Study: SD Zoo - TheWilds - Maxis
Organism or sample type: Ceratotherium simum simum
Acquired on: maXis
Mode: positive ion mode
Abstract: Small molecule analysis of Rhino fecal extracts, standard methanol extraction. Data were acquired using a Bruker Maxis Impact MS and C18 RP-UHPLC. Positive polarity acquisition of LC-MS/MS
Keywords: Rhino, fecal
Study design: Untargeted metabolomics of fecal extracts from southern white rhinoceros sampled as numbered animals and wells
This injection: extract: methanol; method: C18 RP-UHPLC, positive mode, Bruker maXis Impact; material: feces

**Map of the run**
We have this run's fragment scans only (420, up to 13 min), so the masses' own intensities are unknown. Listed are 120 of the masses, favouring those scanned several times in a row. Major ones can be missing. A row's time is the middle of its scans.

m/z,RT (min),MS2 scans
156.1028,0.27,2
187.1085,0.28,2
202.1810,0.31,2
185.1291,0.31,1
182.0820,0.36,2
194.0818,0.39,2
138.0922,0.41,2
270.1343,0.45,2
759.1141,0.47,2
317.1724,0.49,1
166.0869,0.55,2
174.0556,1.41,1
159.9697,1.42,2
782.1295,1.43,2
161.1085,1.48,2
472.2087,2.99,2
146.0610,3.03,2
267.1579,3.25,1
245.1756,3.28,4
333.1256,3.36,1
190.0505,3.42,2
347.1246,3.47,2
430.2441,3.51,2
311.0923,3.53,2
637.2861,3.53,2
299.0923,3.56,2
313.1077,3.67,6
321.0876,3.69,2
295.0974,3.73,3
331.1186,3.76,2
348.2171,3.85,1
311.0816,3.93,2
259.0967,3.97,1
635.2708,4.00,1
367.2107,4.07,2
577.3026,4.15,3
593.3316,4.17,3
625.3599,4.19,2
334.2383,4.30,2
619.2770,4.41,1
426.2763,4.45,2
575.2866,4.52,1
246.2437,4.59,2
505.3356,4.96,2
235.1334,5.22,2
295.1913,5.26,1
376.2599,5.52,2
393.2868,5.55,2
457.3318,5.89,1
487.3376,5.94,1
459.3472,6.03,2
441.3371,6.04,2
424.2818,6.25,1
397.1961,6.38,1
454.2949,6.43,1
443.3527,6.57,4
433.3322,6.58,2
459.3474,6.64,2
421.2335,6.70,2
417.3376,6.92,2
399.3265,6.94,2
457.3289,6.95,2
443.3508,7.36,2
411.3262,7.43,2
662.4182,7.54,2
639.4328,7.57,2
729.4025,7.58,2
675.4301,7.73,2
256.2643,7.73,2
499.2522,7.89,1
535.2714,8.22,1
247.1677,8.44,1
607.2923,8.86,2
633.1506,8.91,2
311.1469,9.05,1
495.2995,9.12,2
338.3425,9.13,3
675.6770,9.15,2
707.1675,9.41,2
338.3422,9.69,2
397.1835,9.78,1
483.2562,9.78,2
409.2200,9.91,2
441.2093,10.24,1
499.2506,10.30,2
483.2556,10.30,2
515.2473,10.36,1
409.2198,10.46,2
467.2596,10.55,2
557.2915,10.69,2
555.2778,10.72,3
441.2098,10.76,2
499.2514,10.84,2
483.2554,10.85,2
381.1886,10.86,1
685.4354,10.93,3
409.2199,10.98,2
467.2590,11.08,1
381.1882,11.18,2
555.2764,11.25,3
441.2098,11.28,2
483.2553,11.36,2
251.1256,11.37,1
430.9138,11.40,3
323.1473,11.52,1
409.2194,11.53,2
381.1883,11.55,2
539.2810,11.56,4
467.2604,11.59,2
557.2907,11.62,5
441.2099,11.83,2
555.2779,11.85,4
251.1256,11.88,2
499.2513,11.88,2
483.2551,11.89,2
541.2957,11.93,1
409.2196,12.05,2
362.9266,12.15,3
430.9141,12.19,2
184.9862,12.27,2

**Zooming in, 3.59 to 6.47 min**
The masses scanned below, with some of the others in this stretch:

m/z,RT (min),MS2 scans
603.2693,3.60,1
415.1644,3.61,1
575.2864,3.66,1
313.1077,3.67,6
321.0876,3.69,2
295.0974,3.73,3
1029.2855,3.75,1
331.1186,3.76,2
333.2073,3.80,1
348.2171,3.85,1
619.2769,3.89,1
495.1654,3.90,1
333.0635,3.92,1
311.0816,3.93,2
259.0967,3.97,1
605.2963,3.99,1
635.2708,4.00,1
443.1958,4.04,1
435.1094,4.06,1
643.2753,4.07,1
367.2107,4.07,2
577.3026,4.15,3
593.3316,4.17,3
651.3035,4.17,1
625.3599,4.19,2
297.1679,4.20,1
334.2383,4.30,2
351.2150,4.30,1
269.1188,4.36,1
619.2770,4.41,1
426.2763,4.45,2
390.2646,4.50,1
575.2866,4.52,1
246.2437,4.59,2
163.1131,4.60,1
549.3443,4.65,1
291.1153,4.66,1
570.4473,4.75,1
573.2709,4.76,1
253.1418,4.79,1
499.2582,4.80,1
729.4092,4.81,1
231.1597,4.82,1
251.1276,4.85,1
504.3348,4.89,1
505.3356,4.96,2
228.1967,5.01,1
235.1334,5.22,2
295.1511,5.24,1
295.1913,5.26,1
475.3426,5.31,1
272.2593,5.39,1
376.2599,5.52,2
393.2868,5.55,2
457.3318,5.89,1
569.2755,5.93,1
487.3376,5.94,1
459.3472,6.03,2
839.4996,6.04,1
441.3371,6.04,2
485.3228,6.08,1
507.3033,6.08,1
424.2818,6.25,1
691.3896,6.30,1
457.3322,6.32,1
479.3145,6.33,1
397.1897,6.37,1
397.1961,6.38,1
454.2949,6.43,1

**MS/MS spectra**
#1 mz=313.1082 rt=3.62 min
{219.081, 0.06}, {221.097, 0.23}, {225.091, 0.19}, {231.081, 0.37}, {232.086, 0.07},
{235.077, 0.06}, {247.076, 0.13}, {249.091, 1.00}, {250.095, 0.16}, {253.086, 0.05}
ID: C18H17O5+; most likely C18H16O5 as [M+H]+. No structure assigned. Estimated probability 0.97.
Peak assignments: 253.086 = C16H13O3+ (loss of C2H4O2); 249.091 = C17H13O2+ (loss of CH2O2 + H2O); 247.076 = C17H11O2+; 235.077 = C16H11O2+ (loss of C2H6O3); 231.081 = C17H11O+; 225.091 = C15H13O2+ (loss of C3H4O3); 221.097 = C16H13O+ (loss of C2H4O4); 219.081 = C16H11O+ (loss of C2H6O4)

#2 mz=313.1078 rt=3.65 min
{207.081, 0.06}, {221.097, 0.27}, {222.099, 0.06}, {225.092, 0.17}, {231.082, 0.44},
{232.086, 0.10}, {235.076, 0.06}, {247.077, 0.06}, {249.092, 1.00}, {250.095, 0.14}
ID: C18H17O5+; most likely C18H16O5 as [M+H]+. No structure assigned. Estimated probability 0.97.
Peak assignments: 249.092 = C17H13O2+ (loss of CH2O2 + H2O); 247.077 = C17H11O2+; 235.076 = C16H11O2+ (loss of C2H6O3); 231.082 = C17H11O+; 225.092 = C15H13O2+ (loss of C3H4O3); 221.097 = C16H13O+ (loss of C2H4O4); 207.081 = C15H11O+

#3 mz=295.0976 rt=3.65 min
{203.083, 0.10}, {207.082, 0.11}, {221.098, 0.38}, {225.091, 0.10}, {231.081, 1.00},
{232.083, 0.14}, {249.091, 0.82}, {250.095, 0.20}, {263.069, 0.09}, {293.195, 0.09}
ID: The ion is C18H15O4+. Estimated probability 1.00.
Peak assignments: 249.091 = C17H13O2+ (loss of CH2O2); 231.081 = C17H11O+ (loss of CH2O2 + H2O); 225.091 = C15H13O2+ (loss of C3H2O2); 221.098 = C16H13O+ (loss of C2H2O3); 207.082 = C15H11O+ (loss of C3H4O3)

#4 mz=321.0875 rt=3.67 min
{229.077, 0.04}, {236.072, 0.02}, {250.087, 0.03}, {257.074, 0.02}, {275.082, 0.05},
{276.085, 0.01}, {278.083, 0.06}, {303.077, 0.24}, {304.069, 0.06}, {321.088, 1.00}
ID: C18H13N2O4+; most likely C18H12N2O4 as [M+H]+. No structure assigned. Estimated probability 0.96.
Peak assignments: 321.088 = C18H13N2O4+ precursor; 303.077 = C18H11N2O3+ (loss of H2O); 278.083 = C17H12NO3+ (loss of HNCO); 275.082 = C17H11N2O2+ (loss of CH2O2); 257.074 = C17H9N2O+ (loss of CH2O2 + H2O); 250.087 = C16H12NO2+ (loss of C2HNO2); 236.072 = C15H10NO2+ (loss of C3H3NO2); 229.077 = C16H9N2+ (loss of C2H4O4)

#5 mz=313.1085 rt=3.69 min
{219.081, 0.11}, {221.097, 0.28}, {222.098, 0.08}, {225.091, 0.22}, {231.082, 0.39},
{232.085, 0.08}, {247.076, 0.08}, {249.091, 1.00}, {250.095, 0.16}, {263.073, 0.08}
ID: C18H17O5+; most likely C18H16O5 as [M+H]+. No structure assigned. Estimated probability 0.93.
Peak assignments: 263.073 = C17H11O3+; 249.091 = C17H13O2+ (loss of CH2O2 + H2O); 247.076 = C17H11O2+; 231.082 = C17H11O+; 225.091 = C15H13O2+ (loss of C3H4O3); 221.097 = C16H13O+ (loss of C2H4O4); 219.081 = C16H11O+ (loss of C2H6O4)

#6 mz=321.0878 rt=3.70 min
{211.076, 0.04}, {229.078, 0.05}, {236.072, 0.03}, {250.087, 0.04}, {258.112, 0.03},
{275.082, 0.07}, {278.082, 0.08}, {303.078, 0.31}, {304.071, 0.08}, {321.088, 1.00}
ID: C18H13N2O4+; most likely C18H12N2O4 as [M+H]+. No structure assigned. Estimated probability 0.93.
Peak assignments: 321.088 = C18H13N2O4+ precursor; 303.078 = C18H11N2O3+ (loss of H2O); 278.082 = C17H12NO3+ (loss of HNCO); 275.082 = C17H11N2O2+ (loss of CH2O2); 250.087 = C16H12NO2+ (loss of C2HNO2); 236.072 = C15H10NO2+ (loss of C3H3NO2); 229.078 = C16H9N2+ (loss of C2H4O4); 211.076 = C14H11O2+

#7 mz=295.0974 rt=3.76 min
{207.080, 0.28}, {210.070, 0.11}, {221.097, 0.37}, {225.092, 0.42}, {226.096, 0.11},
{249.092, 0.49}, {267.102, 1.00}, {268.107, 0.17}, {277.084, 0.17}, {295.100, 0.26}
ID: The ion is C18H15O4+. Estimated probability 1.00.
Peak assignments: 295.100 = C18H15O4+ precursor; 267.102 = C17H15O3+ (loss of CO); 249.092 = C17H13O2+ (loss of CH2O2); 225.092 = C15H13O2+ (loss of C3H2O2); 221.097 = C16H13O+ (loss of C2H2O3); 207.080 = C15H11O+ (loss of C3H4O3)

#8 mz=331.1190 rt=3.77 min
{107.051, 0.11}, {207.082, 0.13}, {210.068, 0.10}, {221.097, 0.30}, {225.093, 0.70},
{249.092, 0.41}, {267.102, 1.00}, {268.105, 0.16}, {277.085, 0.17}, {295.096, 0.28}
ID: C18H19O6+; most likely C18H18O6 as [M+H]+. No structure assigned. Estimated probability 0.99.
Peak assignments: 295.096 = C18H15O4+ (loss of 2 H2O); 277.085 = C18H13O3+ (loss of 3 H2O); 267.102 = C17H15O3+ (loss of CH2O2 + H2O); 249.092 = C17H13O2+; 225.093 = C15H13O2+; 221.097 = C16H13O+; 207.082 = C15H11O+; 107.051 = C7H7O+

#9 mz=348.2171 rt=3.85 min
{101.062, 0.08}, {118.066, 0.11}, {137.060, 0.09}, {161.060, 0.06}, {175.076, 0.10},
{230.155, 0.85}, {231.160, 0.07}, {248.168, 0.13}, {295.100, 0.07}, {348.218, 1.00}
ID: The ion is C20H30NO4+. Estimated probability 1.00.
Peak assignments: 348.218 = C20H30NO4+ precursor; 248.168 = C15H22NO2+; 230.155 = C15H20NO+; 175.076 = C11H11O2+; 161.060 = C10H9O2+; 137.060 = C8H9O2+; 118.066 = C8H8N+

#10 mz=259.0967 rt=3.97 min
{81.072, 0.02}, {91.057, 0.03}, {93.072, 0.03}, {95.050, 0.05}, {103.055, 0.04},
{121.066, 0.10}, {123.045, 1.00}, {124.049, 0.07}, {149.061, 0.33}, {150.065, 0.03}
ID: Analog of Equol (Oc1ccc(C2COc3cc(O)ccc3C2)cc1); mass difference +15.9949, +O. Likely C15H14O4, observed as [M+H]+. The link is tentative.
Peak assignments: 149.061 = C9H9O2+; 121.066 = C8H9O+; 103.055 = C8H7+; 95.050 = C6H7O+; 91.057 = C7H7+

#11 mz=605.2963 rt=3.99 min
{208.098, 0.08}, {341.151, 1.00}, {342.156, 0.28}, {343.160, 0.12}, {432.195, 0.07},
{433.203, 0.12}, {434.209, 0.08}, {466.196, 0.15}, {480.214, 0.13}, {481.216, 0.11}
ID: C33H41N4O7+; most likely C33H40N4O7 as [M+H]+. No structure assigned. A better scan would help confirm this. Estimated probability 0.82.
Peak assignments: 480.214 = C26H30N3O6+; 466.196 = C25H28N3O6+; 434.209 = C25H28N3O4+; 208.098 = C11H14NO3+

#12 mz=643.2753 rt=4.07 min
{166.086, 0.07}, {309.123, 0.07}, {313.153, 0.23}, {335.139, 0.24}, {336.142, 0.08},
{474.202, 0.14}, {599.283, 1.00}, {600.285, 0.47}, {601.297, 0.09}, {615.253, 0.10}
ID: Losses from the precursor: CO2 to 599.283.

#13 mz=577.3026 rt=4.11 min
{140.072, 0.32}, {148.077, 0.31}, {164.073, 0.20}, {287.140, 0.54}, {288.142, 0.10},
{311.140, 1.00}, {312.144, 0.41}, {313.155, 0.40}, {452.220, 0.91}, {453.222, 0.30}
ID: Ion formula probably C32H41N4O6+. Estimated probability 0.58.
Peak assignments: 452.220 = C25H30N3O5+; 311.140 = C18H19N2O3+; 287.140 = C16H19N2O3+; 164.073 = C9H10NO2+; 148.077 = C9H10NO+; 140.072 = C7H10NO2+

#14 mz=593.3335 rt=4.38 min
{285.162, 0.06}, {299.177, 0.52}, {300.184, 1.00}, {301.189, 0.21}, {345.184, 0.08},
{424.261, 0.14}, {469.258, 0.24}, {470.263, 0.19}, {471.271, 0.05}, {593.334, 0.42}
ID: C33H45N4O6+; most likely C33H44N4O6 as [M+H]+. No structure assigned. Estimated probability 0.97. Likely class: Tetrapyrroles and derivatives.
Peak assignments: 593.334 = C33H45N4O6+ precursor; 471.271 = C30H35N2O3+; 470.263 = C26H36N3O5+; 469.258 = C28H37O6+; 424.261 = C25H34N3O3+; 300.184 = C15H26NO5+; 299.177 = C18H23N2O2+; 285.162 = C17H21N2O2+
Chance of each structure for C33H44N4O6 [M+H]+: Urobilinogen, CCC1=C(C)C(Cc2[nH]c(Cc3[nH]c(CC4NC(=O)C(C)=C4CC)c(C)c3CCC(=O)O)c(CCC(=O)O)c2C)NC1=O: 49%; CCC=C(C)C(Cc1[nH]c(C=C2N=C(CC3NC(=O)C(C)=C3CC)C(C)=C2CCC(=O)O)c(CCC(=O)O)c1C)NC=O: 4%; none of these: 47%

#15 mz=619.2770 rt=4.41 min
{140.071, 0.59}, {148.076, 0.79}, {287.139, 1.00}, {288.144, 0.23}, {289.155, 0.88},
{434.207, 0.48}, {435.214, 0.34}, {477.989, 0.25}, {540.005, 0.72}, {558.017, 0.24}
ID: C33H39N4O8+; most likely C33H38N4O8 as [M+H]+. No structure assigned. Estimated probability 0.92. Likely class: Tetrapyrroles and derivatives.
Peak assignments: 148.076 = C9H10NO+; 140.071 = C7H10NO2+
Chance of each structure for C33H38N4O8 [M+H]+: C=CC1=C(C)C(Cc2[nH]c(C3c4[nH]c(CC5NC(=O)C(C)=C5CCO)c(C)c4C(=O)C3C(=O)O)c(CCC(=O)O)c2C)NC1=O (in silico): 20%; none of these: 80%

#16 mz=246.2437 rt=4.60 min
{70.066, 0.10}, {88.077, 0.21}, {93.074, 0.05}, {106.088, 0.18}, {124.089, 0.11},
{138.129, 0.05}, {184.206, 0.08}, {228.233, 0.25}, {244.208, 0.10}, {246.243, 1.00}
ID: The ion is C14H32NO2+. Estimated probability 1.00.
Peak assignments: 246.243 = C14H32NO2+ precursor; 228.233 = C14H30NO+ (loss of H2O); 184.206 = C12H26N+ (loss of C2H6O2); 106.088 = C4H12NO2+; 88.077 = C4H10NO+; 70.066 = C4H8N+
Chance of each structure: 2-[decyl(2-hydroxyethyl)amino]ethanol, CCCCCCCCCCN(CCO)CCO as [M+H]+: 45%; Myristic acid, CCCCCCCCCCCCCC(=O)O as [M+NH4]+: 7%; none of these: 48%

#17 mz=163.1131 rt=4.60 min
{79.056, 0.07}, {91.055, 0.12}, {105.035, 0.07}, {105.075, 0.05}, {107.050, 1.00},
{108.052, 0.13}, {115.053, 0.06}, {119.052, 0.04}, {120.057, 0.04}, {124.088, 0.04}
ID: The ion is C11H15O+. Estimated probability 0.99.
Peak assignments: 115.053 = C9H7+; 107.050 = C7H7O+ (loss of C4H8); 105.035 = C7H5O+ (loss of C4H10); 91.055 = C7H7+ (loss of C4H8O); 79.056 = C6H7+ (loss of C5H8O)

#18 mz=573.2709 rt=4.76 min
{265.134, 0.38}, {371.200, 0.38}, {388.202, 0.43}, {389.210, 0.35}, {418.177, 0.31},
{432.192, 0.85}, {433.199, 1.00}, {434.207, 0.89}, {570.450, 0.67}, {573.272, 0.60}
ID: Tentative formulas, best first: C32H37N4O6+ 0.08.

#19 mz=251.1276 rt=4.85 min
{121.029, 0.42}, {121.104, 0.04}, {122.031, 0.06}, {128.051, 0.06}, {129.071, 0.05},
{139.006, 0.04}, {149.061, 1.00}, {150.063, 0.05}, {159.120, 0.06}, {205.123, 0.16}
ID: C14H19O4+; most likely C14H18O4 as [M+H]+. No structure assigned. Estimated probability 0.97. Likely class: Organooxygen compounds.
Peak assignments: 205.123 = C13H17O2+ (loss of CH2O2); 149.061 = C9H9O2+; 129.071 = C10H9+; 121.029 = C7H5O2+

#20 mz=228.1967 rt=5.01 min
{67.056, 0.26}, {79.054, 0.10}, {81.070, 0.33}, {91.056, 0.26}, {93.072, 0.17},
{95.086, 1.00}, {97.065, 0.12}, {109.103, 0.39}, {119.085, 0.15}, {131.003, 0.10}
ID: The ion is C13H26NO2+. Estimated probability 1.00.
Peak assignments: 119.085 = C9H11+; 109.103 = C8H13+; 97.065 = C6H9O+; 95.086 = C7H11+; 93.072 = C7H9+; 91.056 = C7H7+; 81.070 = C6H9+; 79.054 = C6H7+

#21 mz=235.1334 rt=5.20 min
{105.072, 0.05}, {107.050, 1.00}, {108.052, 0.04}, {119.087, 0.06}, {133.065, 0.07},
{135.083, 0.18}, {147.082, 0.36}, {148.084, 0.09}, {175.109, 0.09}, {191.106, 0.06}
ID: The ion is C14H19O3+. Estimated probability 1.00.
Peak assignments: 147.082 = C10H11O+ (loss of C4H8O2); 133.065 = C9H9O+; 119.087 = C9H11+; 107.050 = C7H7O+

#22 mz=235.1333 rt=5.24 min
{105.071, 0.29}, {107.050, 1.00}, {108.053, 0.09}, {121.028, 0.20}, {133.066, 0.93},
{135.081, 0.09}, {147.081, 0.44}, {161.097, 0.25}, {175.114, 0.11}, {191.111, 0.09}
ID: The ion is C14H19O3+. Estimated probability 1.00.
Peak assignments: 175.114 = C12H15O+ (loss of C2H4O2); 161.097 = C11H13O+ (loss of C3H6O2); 147.081 = C10H11O+ (loss of C4H8O2); 135.081 = C9H11O+; 133.066 = C9H9O+; 121.028 = C7H5O2+; 107.050 = C7H7O+; 105.071 = C8H9+

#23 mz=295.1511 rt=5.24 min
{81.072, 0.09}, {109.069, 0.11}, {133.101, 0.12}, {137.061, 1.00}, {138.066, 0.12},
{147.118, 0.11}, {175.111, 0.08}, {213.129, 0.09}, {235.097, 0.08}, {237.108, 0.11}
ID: By mass alone: 81.072 C6H9+. Tentative formulas, best first: C11H23N2O7+ 0.12.

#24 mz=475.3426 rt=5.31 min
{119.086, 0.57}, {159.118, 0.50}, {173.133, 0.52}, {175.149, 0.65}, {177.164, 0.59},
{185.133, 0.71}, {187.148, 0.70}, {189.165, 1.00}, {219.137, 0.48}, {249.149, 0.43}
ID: C29H47O5+; most likely C29H46O5 as [M+H]+. No structure assigned. Estimated probability 0.89. Likely class: Prenol lipids.
Peak assignments: 249.149 = C15H21O3+; 189.165 = C14H21+; 187.148 = C14H19+; 185.133 = C14H17+; 177.164 = C13H21+; 175.149 = C13H19+; 173.133 = C13H17+; 159.118 = C12H15+; 119.086 = C9H11+

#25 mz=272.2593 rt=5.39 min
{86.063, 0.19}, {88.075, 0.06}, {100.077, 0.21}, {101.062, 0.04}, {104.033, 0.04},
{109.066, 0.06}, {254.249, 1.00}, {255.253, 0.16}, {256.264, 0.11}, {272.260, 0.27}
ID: C16H34NO2+; most likely C16H33NO2 as [M+H]+. No structure assigned. Estimated probability 0.79.
Peak assignments: 272.260 = C16H34NO2+ precursor; 254.249 = C16H32NO+ (loss of H2O); 109.066 = C7H9O+; 100.077 = C5H10NO+; 88.075 = C4H10NO+
Chance of each structure for C16H33NO2 [M+H]+: CCCCCCCCCCCCN1CCOC(O)C1 (in silico): 11%; none of these: 89%

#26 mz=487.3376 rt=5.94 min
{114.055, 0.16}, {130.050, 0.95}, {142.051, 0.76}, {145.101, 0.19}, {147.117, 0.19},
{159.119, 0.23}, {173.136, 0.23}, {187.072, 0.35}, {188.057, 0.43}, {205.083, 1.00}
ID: C25H47N2O7+; most likely C25H46N2O7 as [M+H]+. No structure assigned. Estimated probability 0.77. Likely class: Carboxylic acids and derivatives.
Peak assignments: 205.083 = C7H13N2O5+; 188.057 = C7H10NO5+; 187.072 = C7H11N2O4+; 159.119 = C12H15+; 147.117 = C11H15+; 145.101 = C11H13+; 142.051 = C6H8NO3+; 130.050 = C5H8NO3+; 114.055 = C5H8NO2+
Chance of each structure for C25H46N2O7 [M+H]+: CCCCCCC(O)CCCCCCCCCCC(=O)NC(CCC(=O)NCC(=O)O)C(=O)O (in silico): 17%; none of these: 83%

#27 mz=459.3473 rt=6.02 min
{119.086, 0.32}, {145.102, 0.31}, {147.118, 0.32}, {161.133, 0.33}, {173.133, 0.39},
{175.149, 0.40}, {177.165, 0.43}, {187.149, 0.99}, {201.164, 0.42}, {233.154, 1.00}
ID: C29H47O4+; most likely C29H46O4 as [M+H]+. No structure assigned. Estimated probability 0.98. Likely class: Prenol lipids.
Peak assignments: 233.154 = C15H21O2+; 201.164 = C15H21+; 187.149 = C14H19+; 177.165 = C13H21+; 175.149 = C13H19+; 173.133 = C13H17+; 161.133 = C12H17+; 147.118 = C11H15+; 145.102 = C11H13+; 119.086 = C9H11+

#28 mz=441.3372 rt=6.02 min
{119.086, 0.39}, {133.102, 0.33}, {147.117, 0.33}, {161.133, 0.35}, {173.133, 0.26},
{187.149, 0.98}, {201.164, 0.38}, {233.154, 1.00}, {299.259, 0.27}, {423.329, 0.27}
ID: Appears at about the same time as scan 27, and the two masses fit one molecule, C29H46O4, as [M+H]+ there and [M+H-H2O]+ here. That would make the ion C29H45O3+.
Peak assignments: 423.329 = C29H43O2+ (loss of H2O); 299.259 = C18H35O3+; 233.154 = C15H21O2+; 201.164 = C15H21+; 187.149 = C14H19+; 173.133 = C13H17+; 161.133 = C12H17+; 147.117 = C11H15+; 133.102 = C10H13+; 119.086 = C9H11+

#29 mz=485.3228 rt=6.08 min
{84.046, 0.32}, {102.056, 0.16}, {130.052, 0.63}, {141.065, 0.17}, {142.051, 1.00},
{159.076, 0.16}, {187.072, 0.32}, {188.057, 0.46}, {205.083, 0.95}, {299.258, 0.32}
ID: C25H45N2O7+; most likely C25H44N2O7 as [M+H]+. No structure assigned. Estimated probability 0.97. Likely class: Carboxylic acids and derivatives.
Peak assignments: 299.258 = C18H35O3+; 205.083 = C7H13N2O5+; 188.057 = C7H10NO5+; 187.072 = C7H11N2O4+; 159.076 = C6H11N2O3+; 142.051 = C6H8NO3+; 141.065 = C6H9N2O2+; 130.052 = C5H8NO3+; 102.056 = C4H8NO2+; 84.046 = C4H6NO+

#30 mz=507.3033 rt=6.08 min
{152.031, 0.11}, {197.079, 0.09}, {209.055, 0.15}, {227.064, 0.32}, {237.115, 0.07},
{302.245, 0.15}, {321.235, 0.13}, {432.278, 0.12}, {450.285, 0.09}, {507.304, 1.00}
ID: Elutes with scan 29, and the two masses fit one molecule, C25H44N2O7, as [M+H]+ there and [M+Na]+ here. That would make the ion C25H44N2NaO7+.
Peak assignments: 507.304 = C25H44N2NaO7+ precursor; 321.235 = C22H29N2+; 302.245 = C18H33NNaO+
Chance of each structure for C25H44N2O7 [M+Na]+: O=CCCCCCCCCCCCCCCCCC(=O)NC(CCC(=O)NCC(=O)O)C(=O)O: 43%; none of these: 57%

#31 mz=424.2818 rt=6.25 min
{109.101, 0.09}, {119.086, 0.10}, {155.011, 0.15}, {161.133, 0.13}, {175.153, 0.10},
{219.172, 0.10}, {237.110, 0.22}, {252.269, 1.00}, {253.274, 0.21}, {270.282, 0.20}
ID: Ion formula probably C20H43NO6P+. A better scan would help confirm this. Estimated probability 0.79.
Peak assignments: 270.282 = C17H36NO+; 252.269 = C17H34N+; 161.133 = C12H17+; 155.011 = C3H8O5P+; 119.086 = C9H11+; 109.101 = C8H13+

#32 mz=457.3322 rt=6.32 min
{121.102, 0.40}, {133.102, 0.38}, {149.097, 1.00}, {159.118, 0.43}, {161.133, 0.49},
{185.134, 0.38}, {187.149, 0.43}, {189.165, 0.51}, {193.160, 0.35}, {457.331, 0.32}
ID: C29H45O4+; most likely C29H44O4 as [M+H]+. No structure assigned. Estimated probability 0.84.
Peak assignments: 457.331 = C29H45O4+ precursor; 193.160 = C13H21O+; 189.165 = C14H21+; 187.149 = C14H19+; 185.134 = C14H17+; 161.133 = C12H17+; 159.118 = C12H15+; 149.097 = C10H13O+; 133.102 = C10H13+; 121.102 = C9H13+
Chance of each structure for C29H44O4 [M+H]+: 30-Norhederagenin, C=C1CCC2(C(=O)O)CCC3(C)C(=CCC4C5(C)CCC(O)C(C)(CO)C5CCC43C)C2C1: 11%; CC(C)=CCCC1=C2C(CC3(C)C2CC(O)C2C4(C)CCC(O)C(C)C4CCC23C)OC1=O: 4%; none of these: 85%

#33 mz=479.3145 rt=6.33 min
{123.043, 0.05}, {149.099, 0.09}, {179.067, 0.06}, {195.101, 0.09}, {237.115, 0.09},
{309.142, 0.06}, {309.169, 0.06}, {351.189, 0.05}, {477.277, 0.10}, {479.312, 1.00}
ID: Elutes with scan 32, and the two masses fit one molecule, C29H44O4, as [M+H]+ there and [M+Na]+ here. The ion is then C29H44NaO4+.
Peak assignments: 479.312 = C29H44NaO4+ precursor; 149.099 = C10H13O+

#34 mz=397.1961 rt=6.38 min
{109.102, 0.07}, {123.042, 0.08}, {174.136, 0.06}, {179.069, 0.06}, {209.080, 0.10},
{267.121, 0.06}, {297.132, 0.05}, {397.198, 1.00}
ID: Ion formula probably C22H30NaO5+. A better scan would help confirm this. Estimated probability 0.68.
Peak assignments: 397.198 = C22H30NaO5+ precursor; 267.121 = C12H20NaO5+; 179.069 = C8H12NaO3+; 109.102 = C8H13+

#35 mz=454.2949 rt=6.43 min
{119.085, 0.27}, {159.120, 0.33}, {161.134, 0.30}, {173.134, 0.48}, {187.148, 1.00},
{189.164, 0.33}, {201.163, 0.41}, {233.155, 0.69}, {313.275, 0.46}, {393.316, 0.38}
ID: Level 3: LPE 16:0 | C21H44NO7P | [M+H]+.
Peak assignments: 313.275 = C19H37O3+; 233.155 = C15H21O2+; 201.163 = C15H21+; 189.164 = C14H21+; 187.148 = C14H19+; 173.134 = C13H17+; 161.134 = C12H17+; 119.085 = C9H11+

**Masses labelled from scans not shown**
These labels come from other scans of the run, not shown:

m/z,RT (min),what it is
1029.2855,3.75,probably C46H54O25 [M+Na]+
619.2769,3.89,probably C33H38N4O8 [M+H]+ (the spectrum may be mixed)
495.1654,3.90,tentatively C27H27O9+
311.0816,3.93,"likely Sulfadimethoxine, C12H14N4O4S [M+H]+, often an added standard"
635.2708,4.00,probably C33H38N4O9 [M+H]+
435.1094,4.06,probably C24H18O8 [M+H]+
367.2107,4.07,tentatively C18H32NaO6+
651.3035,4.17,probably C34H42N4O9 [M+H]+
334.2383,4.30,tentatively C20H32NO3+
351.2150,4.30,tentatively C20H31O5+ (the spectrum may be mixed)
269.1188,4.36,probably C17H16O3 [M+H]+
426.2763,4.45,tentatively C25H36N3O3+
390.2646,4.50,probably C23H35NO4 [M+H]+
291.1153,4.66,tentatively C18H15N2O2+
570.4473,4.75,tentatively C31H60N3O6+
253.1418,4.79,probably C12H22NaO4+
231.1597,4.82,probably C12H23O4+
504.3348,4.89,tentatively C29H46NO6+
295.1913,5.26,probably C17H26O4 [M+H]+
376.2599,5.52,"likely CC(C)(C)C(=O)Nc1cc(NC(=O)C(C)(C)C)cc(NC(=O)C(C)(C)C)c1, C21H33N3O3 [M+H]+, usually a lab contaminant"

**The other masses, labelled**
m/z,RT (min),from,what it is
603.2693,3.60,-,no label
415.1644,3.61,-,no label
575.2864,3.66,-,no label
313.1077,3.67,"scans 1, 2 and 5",probably C18H16O5 [M+H]+
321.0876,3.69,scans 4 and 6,probably C18H12N2O4 [M+H]+
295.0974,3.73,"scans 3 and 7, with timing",probably [M+H-2H2O]+ of the molecule that gives 331.1186 (C18H18O6)
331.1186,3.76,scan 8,probably C18H18O6 [M+H]+
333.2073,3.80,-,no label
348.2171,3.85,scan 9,C20H30NO4+
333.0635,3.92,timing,"probably [M+Na]+ of the molecule that gives 311.0816 (likely Sulfadimethoxine), often an added standard"
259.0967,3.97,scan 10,probably C15H14O4 [M+H]+
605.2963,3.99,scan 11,probably C33H40N4O7 [M+H]+
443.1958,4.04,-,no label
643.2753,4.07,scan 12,no label
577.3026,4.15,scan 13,tentatively C32H41N4O6+
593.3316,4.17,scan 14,probably C33H44N4O6 [M+H]+
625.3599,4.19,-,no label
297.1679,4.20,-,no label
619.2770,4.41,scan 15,probably C33H38N4O8 [M+H]+
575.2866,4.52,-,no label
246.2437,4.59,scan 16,C14H32NO2+
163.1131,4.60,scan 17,C11H15O+
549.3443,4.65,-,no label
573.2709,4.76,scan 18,no label
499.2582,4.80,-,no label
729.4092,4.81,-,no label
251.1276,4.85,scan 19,probably C14H18O4 [M+H]+
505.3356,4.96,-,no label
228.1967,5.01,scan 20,C13H26NO2+
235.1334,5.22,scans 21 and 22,C14H19O3+
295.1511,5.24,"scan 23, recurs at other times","no label (perhaps background, or a peak's tail)"
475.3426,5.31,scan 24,probably C29H46O5 [M+H]+
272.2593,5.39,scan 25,probably C16H33NO2 [M+H]+
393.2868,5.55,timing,"probably [M+NH4]+ of the molecule that gives 376.2599 (C21H33N3O3), usually a lab contaminant"
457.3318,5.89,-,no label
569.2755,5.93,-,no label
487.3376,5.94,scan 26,probably C25H46N2O7 [M+H]+
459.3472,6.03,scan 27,probably C29H46O4 [M+H]+
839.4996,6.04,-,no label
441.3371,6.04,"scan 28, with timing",probably [M+H-H2O]+ of the molecule that gives 459.3472 (C29H46O4)
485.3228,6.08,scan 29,probably C25H44N2O7 [M+H]+
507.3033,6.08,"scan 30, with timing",probably [M+Na]+ of the molecule that gives 485.3228 (C25H44N2O7)
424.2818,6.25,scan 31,tentatively C20H43NO6P+
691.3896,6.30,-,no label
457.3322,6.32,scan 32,probably C29H44O4 [M+H]+
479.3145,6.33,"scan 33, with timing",probably [M+Na]+ of the molecule that gives 457.3322 (C29H44O4)
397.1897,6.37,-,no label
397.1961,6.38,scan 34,tentatively C22H30NaO5+
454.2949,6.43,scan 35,"LPE 16:0, C21H44NO7P [M+H]+"

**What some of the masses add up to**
- At 3.76 min, 2 masses probably come from one molecule, C18H18O6: 331.1186 [M+H]+ and 295.0974 [M+H-2H2O]+.
- At 3.93 min, 2 masses probably come from one molecule, likely Sulfadimethoxine (C12H14N4O4S), often an added standard: 311.0816 [M+H]+ and 333.0635 [M+Na]+.
- At 5.52 min, 2 masses probably come from one molecule, likely CC(C)(C)C(=O)Nc1cc(NC(=O)C(C)(C)C)cc(NC(=O)C(C)(C)C)c1 (C21H33N3O3), usually a lab contaminant: 376.2599 [M+H]+ and 393.2868 [M+NH4]+.
- At 6.03 min, 2 masses probably come from one molecule, C29H46O4: 459.3472 [M+H]+ and 441.3371 [M+H-H2O]+.
- At 6.08 min, 2 masses probably come from one molecule, C25H44N2O7: 485.3228 [M+H]+ and 507.3033 [M+Na]+.
- At 6.32 min, 2 masses probably come from one molecule, C29H44O4: 457.3322 [M+H]+ and 479.3145 [M+Na]+.